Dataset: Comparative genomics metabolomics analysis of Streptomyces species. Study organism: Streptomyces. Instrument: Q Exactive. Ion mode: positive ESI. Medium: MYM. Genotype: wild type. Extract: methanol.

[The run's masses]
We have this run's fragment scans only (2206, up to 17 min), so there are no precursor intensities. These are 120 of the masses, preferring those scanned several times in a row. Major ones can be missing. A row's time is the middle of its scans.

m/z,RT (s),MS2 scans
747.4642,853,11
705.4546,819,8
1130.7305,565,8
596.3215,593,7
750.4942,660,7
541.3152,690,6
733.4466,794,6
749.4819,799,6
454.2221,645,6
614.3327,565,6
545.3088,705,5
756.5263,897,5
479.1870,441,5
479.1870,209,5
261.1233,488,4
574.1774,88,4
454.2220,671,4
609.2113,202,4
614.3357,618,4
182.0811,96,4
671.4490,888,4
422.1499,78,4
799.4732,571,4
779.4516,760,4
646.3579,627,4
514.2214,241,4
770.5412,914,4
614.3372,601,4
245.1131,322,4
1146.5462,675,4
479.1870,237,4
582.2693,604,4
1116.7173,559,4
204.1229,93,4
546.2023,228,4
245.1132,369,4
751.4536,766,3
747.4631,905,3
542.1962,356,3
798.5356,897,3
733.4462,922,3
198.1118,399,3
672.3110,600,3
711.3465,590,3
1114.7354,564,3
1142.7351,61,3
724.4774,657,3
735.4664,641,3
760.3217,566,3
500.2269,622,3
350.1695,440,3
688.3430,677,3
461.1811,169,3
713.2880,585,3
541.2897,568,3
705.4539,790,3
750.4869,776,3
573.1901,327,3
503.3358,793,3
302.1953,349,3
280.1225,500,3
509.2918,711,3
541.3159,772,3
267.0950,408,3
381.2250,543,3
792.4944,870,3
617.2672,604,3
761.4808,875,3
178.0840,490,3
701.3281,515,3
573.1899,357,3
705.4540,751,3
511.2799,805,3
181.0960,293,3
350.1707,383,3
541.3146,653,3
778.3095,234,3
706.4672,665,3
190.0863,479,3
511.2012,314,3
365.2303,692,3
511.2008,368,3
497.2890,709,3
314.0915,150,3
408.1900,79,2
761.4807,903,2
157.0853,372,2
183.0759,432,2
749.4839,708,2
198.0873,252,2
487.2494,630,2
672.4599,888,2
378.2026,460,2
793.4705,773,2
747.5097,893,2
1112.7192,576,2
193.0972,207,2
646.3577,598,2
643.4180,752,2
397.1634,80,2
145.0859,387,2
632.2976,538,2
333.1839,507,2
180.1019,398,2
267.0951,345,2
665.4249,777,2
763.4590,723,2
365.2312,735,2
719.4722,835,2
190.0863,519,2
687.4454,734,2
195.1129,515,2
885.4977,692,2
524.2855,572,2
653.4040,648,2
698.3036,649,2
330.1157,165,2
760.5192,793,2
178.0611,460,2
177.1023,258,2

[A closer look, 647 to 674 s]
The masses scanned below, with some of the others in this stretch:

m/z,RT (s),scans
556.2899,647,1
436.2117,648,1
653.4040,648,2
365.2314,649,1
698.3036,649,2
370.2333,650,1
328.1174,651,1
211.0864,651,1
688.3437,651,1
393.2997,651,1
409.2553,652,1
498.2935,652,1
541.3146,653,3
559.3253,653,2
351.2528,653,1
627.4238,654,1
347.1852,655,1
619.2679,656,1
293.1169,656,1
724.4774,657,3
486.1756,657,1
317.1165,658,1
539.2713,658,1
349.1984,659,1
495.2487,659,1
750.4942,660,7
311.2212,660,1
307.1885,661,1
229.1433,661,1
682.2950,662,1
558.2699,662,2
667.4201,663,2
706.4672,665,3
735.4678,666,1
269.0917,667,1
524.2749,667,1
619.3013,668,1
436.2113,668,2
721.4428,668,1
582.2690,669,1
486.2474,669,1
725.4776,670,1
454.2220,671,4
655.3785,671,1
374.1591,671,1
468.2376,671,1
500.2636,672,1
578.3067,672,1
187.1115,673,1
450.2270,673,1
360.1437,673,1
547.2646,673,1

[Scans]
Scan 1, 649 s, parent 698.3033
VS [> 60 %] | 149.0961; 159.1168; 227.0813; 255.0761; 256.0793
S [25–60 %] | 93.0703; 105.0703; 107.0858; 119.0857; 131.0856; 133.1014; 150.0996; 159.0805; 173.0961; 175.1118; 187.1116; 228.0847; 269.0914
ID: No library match. No formula scored well. Low-mass fragments fit 159.1168 C12H15+, 149.0961 C10H13O+, 133.1014 C10H13+, 131.0856 C10H11+, 119.0857 C9H11+, 107.0858 C8H11+, 105.0703 C8H9+, 93.0703 C7H9+.

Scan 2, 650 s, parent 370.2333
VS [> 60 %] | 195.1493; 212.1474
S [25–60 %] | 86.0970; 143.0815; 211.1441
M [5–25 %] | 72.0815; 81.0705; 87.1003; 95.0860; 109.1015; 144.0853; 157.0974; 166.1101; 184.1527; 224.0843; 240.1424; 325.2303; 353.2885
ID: Best ion formula, uncertain: C18H32N3O5+.
Assigned peaks:
72.0815 C4H10N+
81.0705 C6H9+
86.0970 C5H12N+
95.0860 C7H11+
109.1015 C8H13+
143.0815 C6H11N2O2+
157.0974 C7H13N2O2+
166.1101 C9H14N2O+•
195.1493 C11H19N2O+
211.1441 C11H19N2O2+

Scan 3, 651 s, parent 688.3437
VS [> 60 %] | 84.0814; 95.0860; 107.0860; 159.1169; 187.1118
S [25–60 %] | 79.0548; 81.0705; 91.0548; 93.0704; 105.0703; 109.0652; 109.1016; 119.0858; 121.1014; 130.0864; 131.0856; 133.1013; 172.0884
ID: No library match. Formula candidates: C35H50N3O11+, score 0.14. Low-mass fragments fit 159.1169 C12H15+, 133.1013 C10H13+, 131.0856 C10H11+, 130.0864 C6H12NO2+, 121.1014 C9H13+, 119.0858 C9H11+, 109.1016 C8H13+, 109.0652 C7H9O+, 107.0860 C8H11+, 105.0703 C8H9+, 95.0860 C7H11+, 93.0704 C7H9+, 91.0548 C7H7+, 84.0814 C5H10N+, 79.0548 C6H7+.

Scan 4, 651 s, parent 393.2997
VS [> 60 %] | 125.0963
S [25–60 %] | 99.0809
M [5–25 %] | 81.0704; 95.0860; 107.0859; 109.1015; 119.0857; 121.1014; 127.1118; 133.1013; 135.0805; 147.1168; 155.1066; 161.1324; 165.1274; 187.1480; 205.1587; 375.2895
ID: Composition C24H41O4+; not identified further.
Assigned peaks:
81.0704 C6H9+
95.0860 C7H11+
99.0809 C6H11O+
107.0859 C8H11+
109.1015 C8H13+
119.0857 C9H11+
121.1014 C9H13+
125.0963 C8H13O+
127.1118 C8H15O+
133.1013 C10H13+
135.0805 C9H11O+
147.1168 C11H15+
155.1066 C9H15O2+
161.1324 C12H17+
165.1274 C11H17O+
187.1480 C14H19+
205.1587 C14H21O+
375.2895 C24H39O3+ (loss of H2O)

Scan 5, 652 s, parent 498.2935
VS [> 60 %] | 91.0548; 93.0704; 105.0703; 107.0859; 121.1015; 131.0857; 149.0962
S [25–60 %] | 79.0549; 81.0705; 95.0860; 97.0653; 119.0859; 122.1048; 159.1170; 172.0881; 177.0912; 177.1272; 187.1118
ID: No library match. No formula scored well. Low-mass fragments fit 159.1170 C12H15+, 149.0962 C10H13O+, 131.0857 C10H11+, 121.1015 C9H13+, 119.0859 C9H11+, 107.0859 C8H11+, 105.0703 C8H9+, 97.0653 C6H9O+, 95.0860 C7H11+, 93.0704 C7H9+, 91.0548 C7H7+, 81.0705 C6H9+, 79.0549 C6H7+.

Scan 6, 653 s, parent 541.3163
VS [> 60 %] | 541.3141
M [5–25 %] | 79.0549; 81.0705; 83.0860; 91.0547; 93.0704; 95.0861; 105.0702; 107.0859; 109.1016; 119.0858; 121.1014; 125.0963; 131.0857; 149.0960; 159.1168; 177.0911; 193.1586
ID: The ion is best explained as C32H45O7+.
Assigned peaks:
79.0549 C6H7+
81.0705 C6H9+
83.0860 C6H11+
91.0547 C7H7+
93.0704 C7H9+
95.0861 C7H11+
105.0702 C8H9+
107.0859 C8H11+
109.1016 C8H13+
119.0858 C9H11+
121.1014 C9H13+
125.0963 C8H13O+
131.0857 C10H11+
149.0960 C10H13O+
159.1168 C12H15+
177.0911 C11H13O2+
193.1586 C13H21O+
541.3141 C32H45O7+ precursor

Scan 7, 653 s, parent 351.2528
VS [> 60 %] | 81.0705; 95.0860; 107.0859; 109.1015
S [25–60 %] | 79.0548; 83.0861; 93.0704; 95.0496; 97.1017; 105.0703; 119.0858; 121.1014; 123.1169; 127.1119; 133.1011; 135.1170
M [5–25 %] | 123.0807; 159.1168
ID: Composition C21H35O4+; not identified further.
Assigned peaks:
79.0548 C6H7+
81.0705 C6H9+
83.0861 C6H11+
93.0704 C7H9+
95.0496 C6H7O+
95.0860 C7H11+
97.1017 C7H13+
105.0703 C8H9+
107.0859 C8H11+
109.1015 C8H13+
119.0858 C9H11+
121.1014 C9H13+
123.0807 C8H11O+
123.1169 C9H15+
127.1119 C8H15O+
133.1011 C10H13+
135.1170 C10H15+
159.1168 C12H15+

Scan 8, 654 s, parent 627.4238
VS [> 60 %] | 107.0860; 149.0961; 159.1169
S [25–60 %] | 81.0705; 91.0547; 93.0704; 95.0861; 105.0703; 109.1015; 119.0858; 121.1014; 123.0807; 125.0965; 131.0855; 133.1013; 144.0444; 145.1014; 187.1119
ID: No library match. No formula scored well. Low-mass fragments fit 159.1169 C12H15+, 149.0961 C10H13O+, 145.1014 C11H13+, 133.1013 C10H13+, 131.0855 C10H11+, 125.0965 C8H13O+, 123.0807 C8H11O+, 121.1014 C9H13+, 119.0858 C9H11+, 109.1015 C8H13+, 107.0860 C8H11+, 105.0703 C8H9+, 95.0861 C7H11+, 93.0704 C7H9+, 91.0547 C7H7+, 81.0705 C6H9+.

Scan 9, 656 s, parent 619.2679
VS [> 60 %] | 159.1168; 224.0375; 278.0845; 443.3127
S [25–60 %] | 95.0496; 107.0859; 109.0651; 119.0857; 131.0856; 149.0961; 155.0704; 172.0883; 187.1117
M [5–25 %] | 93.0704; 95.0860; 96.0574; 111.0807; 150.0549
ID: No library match. Formula candidates: C31H43N2O9S+, score 0.09. Low-mass fragments fit 159.1168 C12H15+, 155.0704 C8H11O3+, 149.0961 C10H13O+, 131.0856 C10H11+, 119.0857 C9H11+, 111.0807 C7H11O+, 109.0651 C7H9O+, 107.0859 C8H11+, 95.0860 C7H11+, 95.0496 C6H7O+, 93.0704 C7H9+.

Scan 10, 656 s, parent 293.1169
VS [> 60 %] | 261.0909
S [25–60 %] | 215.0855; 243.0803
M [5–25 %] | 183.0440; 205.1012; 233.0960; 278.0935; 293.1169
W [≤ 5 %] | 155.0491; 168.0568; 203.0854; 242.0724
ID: Composition C19H17O3+; not identified further.
Assigned peaks:
155.0491 C11H7O+
183.0440 C12H7O2+
205.1012 C16H13+ (loss of C3H4O3)
215.0855 C17H11+ (loss of C2H6O3)
233.0960 C17H13O+ (loss of C2H4O2)
243.0803 C18H11O+
261.0909 C18H13O2+ (loss of CH4O)
293.1169 C19H17O3+ precursor

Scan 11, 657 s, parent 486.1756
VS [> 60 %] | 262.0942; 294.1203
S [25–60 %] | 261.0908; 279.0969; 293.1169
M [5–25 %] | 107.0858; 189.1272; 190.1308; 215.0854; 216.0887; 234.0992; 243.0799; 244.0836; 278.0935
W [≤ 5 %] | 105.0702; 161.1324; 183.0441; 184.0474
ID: C25H28NO9+; most likely C25H24O9 as [M+NH4]+. No structure assigned.

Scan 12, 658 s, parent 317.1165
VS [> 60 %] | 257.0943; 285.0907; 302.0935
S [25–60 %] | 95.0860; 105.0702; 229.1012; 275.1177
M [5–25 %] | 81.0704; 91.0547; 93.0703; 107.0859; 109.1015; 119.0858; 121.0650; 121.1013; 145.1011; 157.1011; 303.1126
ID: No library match. No formula scored well. Mass differences fit CH4O to 285.0907. Low-mass fragments fit 157.1011 C12H13+, 145.1011 C11H13+, 121.1013 C9H13+, 121.0650 C8H9O+, 119.0858 C9H11+, 109.1015 C8H13+, 107.0859 C8H11+, 105.0702 C8H9+, 95.0860 C7H11+, 93.0703 C7H9+, 91.0547 C7H7+, 81.0704 C6H9+.

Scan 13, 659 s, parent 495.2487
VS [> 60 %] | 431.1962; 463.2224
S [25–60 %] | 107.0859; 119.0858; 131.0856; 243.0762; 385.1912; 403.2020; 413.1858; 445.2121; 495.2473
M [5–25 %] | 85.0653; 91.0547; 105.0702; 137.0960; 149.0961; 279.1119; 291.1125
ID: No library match. No formula scored well. Mass differences fit CH4O to 463.2224. Low-mass fragments fit 149.0961 C10H13O+, 137.0960 C9H13O+, 131.0856 C10H11+, 119.0858 C9H11+, 107.0859 C8H11+, 105.0702 C8H9+, 91.0547 C7H7+, 85.0653 C5H9O+.

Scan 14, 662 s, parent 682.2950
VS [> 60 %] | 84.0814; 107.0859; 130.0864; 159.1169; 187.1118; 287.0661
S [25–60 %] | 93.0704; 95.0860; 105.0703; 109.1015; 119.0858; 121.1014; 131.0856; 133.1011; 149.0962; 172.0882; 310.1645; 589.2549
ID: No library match. No formula scored well. Low-mass fragments fit 159.1169 C12H15+, 149.0962 C10H13O+, 133.1011 C10H13+, 131.0856 C10H11+, 130.0864 C6H12NO2+, 121.1014 C9H13+, 119.0858 C9H11+, 109.1015 C8H13+, 107.0859 C8H11+, 105.0703 C8H9+, 95.0860 C7H11+, 93.0704 C7H9+, 84.0814 C5H10N+.

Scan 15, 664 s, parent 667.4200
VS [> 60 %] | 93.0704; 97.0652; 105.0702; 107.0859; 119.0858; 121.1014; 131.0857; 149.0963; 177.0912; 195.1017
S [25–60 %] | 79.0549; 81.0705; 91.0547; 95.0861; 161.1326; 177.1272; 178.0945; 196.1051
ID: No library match. No formula scored well. Low-mass fragments fit 161.1326 C12H17+, 149.0963 C10H13O+, 131.0857 C10H11+, 121.1014 C9H13+, 119.0858 C9H11+, 107.0859 C8H11+, 105.0702 C8H9+, 97.0652 C6H9O+, 95.0861 C7H11+, 93.0704 C7H9+, 91.0547 C7H7+, 81.0705 C6H9+.

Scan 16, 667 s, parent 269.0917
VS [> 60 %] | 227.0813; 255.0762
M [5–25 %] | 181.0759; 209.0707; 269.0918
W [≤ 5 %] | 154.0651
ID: C15H13N2O3+; most likely C15H12N2O3 as [M+H]+. No structure assigned. Class: Harmala alkaloids.
Assigned peaks:
181.0759 C12H9N2+ (loss of C3H4O3)
209.0707 C13H9N2O+ (loss of C2H4O2)
227.0813 C13H11N2O2+ (loss of C2H2O)
255.0762 C14H11N2O3+ (loss of CH2)
269.0918 C15H13N2O3+ precursor
Structure candidates for C15H12N2O3 [M+H]+, most likely first:
COC(=O)c1cc2c([nH]c3ccccc32)c(C(C)=O)n1 (25%)
COC(=O)c1cc2c([nH]c3ccccc32)c(C=CO)n1 (in silico) (5%)
COC(=O)c1nc(C=O)c2[nH]c3ccccc3c2c1C (5%)
something else (65%)

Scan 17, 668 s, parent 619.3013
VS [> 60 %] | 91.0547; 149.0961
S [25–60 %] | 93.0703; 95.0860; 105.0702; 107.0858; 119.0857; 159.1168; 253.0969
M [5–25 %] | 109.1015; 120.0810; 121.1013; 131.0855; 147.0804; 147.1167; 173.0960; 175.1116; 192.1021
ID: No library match. Formula candidates: C35H43N2O8+, score 0.23. Low-mass fragments fit 159.1168 C12H15+, 149.0961 C10H13O+, 147.1167 C11H15+, 131.0855 C10H11+, 121.1013 C9H13+, 120.0810 C8H10N+, 119.0857 C9H11+, 109.1015 C8H13+, 107.0858 C8H11+, 105.0702 C8H9+, 95.0860 C7H11+, 93.0703 C7H9+, 91.0547 C7H7+.

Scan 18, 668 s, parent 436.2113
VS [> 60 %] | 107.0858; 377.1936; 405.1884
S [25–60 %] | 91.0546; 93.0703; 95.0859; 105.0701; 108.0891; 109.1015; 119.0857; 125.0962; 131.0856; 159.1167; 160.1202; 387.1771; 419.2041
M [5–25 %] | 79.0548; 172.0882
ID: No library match. No formula scored well. Low-mass fragments fit 159.1167 C12H15+, 131.0856 C10H11+, 125.0962 C8H13O+, 119.0857 C9H11+, 109.1015 C8H13+, 107.0858 C8H11+, 105.0701 C8H9+, 95.0859 C7H11+, 93.0703 C7H9+, 91.0546 C7H7+, 79.0548 C6H7+.

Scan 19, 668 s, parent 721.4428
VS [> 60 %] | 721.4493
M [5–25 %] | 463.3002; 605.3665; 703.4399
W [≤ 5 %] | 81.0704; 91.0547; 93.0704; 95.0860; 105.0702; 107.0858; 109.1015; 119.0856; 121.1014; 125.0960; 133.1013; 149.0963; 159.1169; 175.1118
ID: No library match. No formula scored well. Low-mass fragments fit 159.1169 C12H15+, 149.0963 C10H13O+, 133.1013 C10H13+, 125.0960 C8H13O+, 121.1014 C9H13+, 119.0856 C9H11+, 109.1015 C8H13+, 107.0858 C8H11+, 105.0702 C8H9+, 95.0860 C7H11+, 93.0704 C7H9+, 91.0547 C7H7+, 81.0704 C6H9+.

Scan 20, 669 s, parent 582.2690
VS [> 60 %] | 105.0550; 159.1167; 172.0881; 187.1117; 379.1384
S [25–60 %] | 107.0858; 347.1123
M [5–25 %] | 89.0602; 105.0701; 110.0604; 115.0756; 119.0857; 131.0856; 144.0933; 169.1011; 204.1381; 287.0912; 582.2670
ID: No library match. Formula candidates: C32H40NO9+, score 0.65. Assuming C32H40NO9+: fragment formulas: 379.1384 C19H23O8+, 347.1123 C18H19O7+, 287.0912 C16H15O5+, 204.1381 C13H18NO+, 187.1117 C13H15O+, 169.1011 C13H13+, 159.1167 C12H15+, 131.0856 C10H11+, 119.0857 C9H11+, 115.0756 C6H11O2+, 110.0604 C6H8NO+, 107.0858 C8H11+, 105.0701 C8H9+, 105.0550 C4H9O3+.

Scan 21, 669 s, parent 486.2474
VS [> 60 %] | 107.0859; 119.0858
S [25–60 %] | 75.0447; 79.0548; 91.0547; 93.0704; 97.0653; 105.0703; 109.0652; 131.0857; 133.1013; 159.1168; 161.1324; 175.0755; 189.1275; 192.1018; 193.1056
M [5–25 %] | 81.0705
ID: Best ion formula, uncertain: C27H36NO7+. This scan alone may not settle the call.
Assigned peaks:
75.0447 C3H7O2+
79.0548 C6H7+
81.0705 C6H9+
91.0547 C7H7+
93.0704 C7H9+
97.0653 C6H9O+
105.0703 C8H9+
107.0859 C8H11+
109.0652 C7H9O+
119.0858 C9H11+
131.0857 C10H11+
133.1013 C10H13+
159.1168 C12H15+
161.1324 C12H17+
175.0755 C11H11O2+
189.1275 C13H17O+
192.1018 C11H14NO2+

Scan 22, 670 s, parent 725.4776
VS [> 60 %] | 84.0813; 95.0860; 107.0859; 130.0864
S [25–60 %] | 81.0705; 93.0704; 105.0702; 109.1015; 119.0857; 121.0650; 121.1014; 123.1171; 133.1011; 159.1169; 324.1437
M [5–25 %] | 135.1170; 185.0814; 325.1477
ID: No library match. No formula scored well. Low-mass fragments fit 159.1169 C12H15+, 135.1170 C10H15+, 133.1011 C10H13+, 130.0864 C6H12NO2+, 123.1171 C9H15+, 121.1014 C9H13+, 121.0650 C8H9O+, 119.0857 C9H11+, 109.1015 C8H13+, 107.0859 C8H11+, 105.0702 C8H9+, 95.0860 C7H11+, 93.0704 C7H9+, 84.0813 C5H10N+, 81.0705 C6H9+.

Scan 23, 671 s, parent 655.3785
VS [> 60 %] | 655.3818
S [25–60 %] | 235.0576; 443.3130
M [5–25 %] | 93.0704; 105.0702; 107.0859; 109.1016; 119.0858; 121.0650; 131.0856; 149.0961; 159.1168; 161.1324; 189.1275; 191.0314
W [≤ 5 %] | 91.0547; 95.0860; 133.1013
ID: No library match. No formula scored well. Low-mass fragments fit 161.1324 C12H17+, 159.1168 C12H15+, 149.0961 C10H13O+, 133.1013 C10H13+, 131.0856 C10H11+, 121.0650 C8H9O+, 119.0858 C9H11+, 109.1016 C8H13+, 107.0859 C8H11+, 105.0702 C8H9+, 95.0860 C7H11+, 93.0704 C7H9+, 91.0547 C7H7+.

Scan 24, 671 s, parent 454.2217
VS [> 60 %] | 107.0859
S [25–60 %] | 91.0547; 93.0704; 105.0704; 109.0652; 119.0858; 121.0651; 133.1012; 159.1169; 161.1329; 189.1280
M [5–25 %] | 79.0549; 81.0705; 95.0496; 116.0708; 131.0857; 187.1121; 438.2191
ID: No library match. Formula candidates: C26H32NO6+, score 0.70. If right, neutral C26H31NO6, [M+H]+. Assuming C26H32NO6+: fragments: 189.1280 C13H17O+, 187.1121 C13H15O+, 161.1329 C12H17+, 159.1169 C12H15+, 133.1012 C10H13+, 131.0857 C10H11+, 121.0651 C8H9O+, 119.0858 C9H11+, 116.0708 C5H10NO2+, 109.0652 C7H9O+, 107.0859 C8H11+, 105.0704 C8H9+, 95.0496 C6H7O+, 93.0704 C7H9+, 91.0547 C7H7+, 81.0705 C6H9+, 79.0549 C6H7+.

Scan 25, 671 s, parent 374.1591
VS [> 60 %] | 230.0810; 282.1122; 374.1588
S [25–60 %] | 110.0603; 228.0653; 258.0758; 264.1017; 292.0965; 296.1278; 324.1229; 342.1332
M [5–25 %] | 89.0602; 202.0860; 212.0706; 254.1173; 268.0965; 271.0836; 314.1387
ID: C20H24NO6+; most likely C20H23NO6 as [M+H]+. No structure assigned.
Assigned peaks:
89.0602 C4H9O2+
110.0603 C6H8NO+
202.0860 C12H12NO2+
212.0706 C13H10NO2+
228.0653 C13H10NO3+
230.0810 C13H12NO3+
254.1173 C16H16NO2+
258.0758 C14H12NO4+
264.1017 C17H14NO2+
268.0965 C16H14NO3+
271.0836 C15H13NO4+•
282.1122 C17H16NO3+ (loss of C3H8O3)
292.0965 C18H14NO3+
296.1278 C18H18NO3+ (loss of C2H6O3)
314.1387 C18H20NO4+ (loss of C2H4O2)
324.1229 C19H18NO4+
342.1332 C19H20NO5+ (loss of CH4O)
374.1588 C20H24NO6+ precursor

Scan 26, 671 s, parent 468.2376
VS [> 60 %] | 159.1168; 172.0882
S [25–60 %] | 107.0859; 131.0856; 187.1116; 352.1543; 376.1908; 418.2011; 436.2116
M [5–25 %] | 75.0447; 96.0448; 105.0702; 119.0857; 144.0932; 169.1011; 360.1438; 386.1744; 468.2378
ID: Composition C27H34NO6+; not identified further.
Assigned peaks:
75.0447 C3H7O2+
96.0448 C5H6NO+
105.0702 C8H9+
107.0859 C8H11+
119.0857 C9H11+
131.0856 C10H11+
144.0932 C11H12+•
159.1168 C12H15+
169.1011 C13H13+
172.0882 C12H12O+•
187.1116 C13H15O+
352.1543 C21H22NO4+
360.1438 C19H22NO6+
376.1908 C24H26NO3+ (loss of C3H8O3)
386.1744 C25H24NO3+
418.2011 C26H28NO4+
436.2116 C26H30NO5+ (loss of CH4O)
468.2378 C27H34NO6+ precursor
Structure candidates for C27H37NO8 [M+H-2H2O]+, most likely first:
COC1CCC=C(C)C(=O)NC2=CC(=O)C(=O)C(=C2O)C2OC(C(C)C=C(C)C1O)C(OC)CC2C (16%)
something else (84%)

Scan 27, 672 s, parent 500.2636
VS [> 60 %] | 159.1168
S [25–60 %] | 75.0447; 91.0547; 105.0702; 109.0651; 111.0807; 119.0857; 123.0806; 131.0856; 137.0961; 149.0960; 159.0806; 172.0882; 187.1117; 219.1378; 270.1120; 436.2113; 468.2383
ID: Composition C28H38NO7+; not identified further.
Assigned peaks:
75.0447 C3H7O2+
91.0547 C7H7+
105.0702 C8H9+
109.0651 C7H9O+
111.0807 C7H11O+
119.0857 C9H11+
123.0806 C8H11O+
131.0856 C10H11+
137.0961 C9H13O+
149.0960 C10H13O+
159.0806 C11H11O+
159.1168 C12H15+
172.0882 C12H12O+•
187.1117 C13H15O+
219.1378 C14H19O2+
270.1120 C16H16NO3+
436.2113 C26H30NO5+
468.2383 C27H34NO6+ (loss of CH4O)

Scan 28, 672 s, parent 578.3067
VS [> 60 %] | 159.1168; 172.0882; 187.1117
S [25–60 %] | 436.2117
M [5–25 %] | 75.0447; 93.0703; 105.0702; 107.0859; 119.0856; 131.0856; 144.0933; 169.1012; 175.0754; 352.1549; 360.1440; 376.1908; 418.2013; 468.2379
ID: Best ion formula, uncertain: C29H44N3O9+.
Assigned peaks:
75.0447 C3H7O2+
93.0703 C7H9+
105.0702 C8H9+
107.0859 C8H11+
119.0856 C9H11+
131.0856 C10H11+
144.0933 C11H12+•
159.1168 C12H15+
169.1012 C13H13+
172.0882 C12H12O+•
175.0754 C11H11O2+
187.1117 C13H15O+
360.1440 C19H22NO6+
418.2013 C26H28NO4+
436.2117 C26H30NO5+
468.2379 C27H34NO6+
Structure candidates for C29H40N2O9 [M+NH4]+, most likely first:
Herbimycin C, COC1C=CC=C(C)C(=O)NC2=CC(=O)C=C(C2=O)C(OC)C(C)CC(OC)C(O)C(C)C=C(C)C1OC(N)=O (22%)
Geldanamycin, COc1c(O)cc2c(O)c1C=C(C)CC(OC)C(O)C(C)C=C(C)C(OC(N)=O)C(OC)C=CC=C(C)C(=O)N2 (19%)
COC1C=CC=C(C)C(=O)NC2=CC(=O)C=C(C2=O)C(O)C(C)CC(OC)C(OC)C(C)C=C(C)C1OC(N)=O (5%)
something else (54%)

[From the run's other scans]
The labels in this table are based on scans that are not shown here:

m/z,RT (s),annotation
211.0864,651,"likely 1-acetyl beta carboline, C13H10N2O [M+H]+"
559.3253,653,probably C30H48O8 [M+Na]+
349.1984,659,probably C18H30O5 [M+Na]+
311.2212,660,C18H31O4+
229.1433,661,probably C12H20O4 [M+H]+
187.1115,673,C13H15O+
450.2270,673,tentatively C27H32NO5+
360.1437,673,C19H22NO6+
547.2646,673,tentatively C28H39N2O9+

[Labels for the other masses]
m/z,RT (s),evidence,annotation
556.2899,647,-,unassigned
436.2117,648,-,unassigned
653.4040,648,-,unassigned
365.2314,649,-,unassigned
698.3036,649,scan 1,unassigned
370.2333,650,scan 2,tentatively C18H32N3O5+
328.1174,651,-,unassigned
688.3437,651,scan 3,unassigned
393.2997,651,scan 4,C24H41O4+
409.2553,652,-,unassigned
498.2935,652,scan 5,unassigned
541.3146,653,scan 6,C32H45O7+
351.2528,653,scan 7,C21H35O4+
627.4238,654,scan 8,unassigned
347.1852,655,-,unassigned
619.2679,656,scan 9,unassigned
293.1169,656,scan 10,C19H17O3+
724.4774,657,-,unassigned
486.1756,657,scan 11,probably C25H24O9 [M+NH4]+
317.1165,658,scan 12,unassigned
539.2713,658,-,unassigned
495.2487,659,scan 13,unassigned
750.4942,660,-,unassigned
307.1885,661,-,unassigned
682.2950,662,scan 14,unassigned
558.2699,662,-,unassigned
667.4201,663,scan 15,unassigned
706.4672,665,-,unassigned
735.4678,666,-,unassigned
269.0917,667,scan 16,probably C15H12N2O3 [M+H]+
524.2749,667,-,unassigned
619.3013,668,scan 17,unassigned
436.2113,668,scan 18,unassigned
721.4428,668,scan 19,unassigned
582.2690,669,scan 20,unassigned
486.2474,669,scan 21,tentatively C27H36NO7+
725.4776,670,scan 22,unassigned
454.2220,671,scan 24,unassigned
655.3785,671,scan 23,unassigned
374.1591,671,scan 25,probably C20H23NO6 [M+H]+
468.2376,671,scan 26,C27H34NO6+
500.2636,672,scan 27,C28H38NO7+
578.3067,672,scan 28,tentatively C29H44N3O9+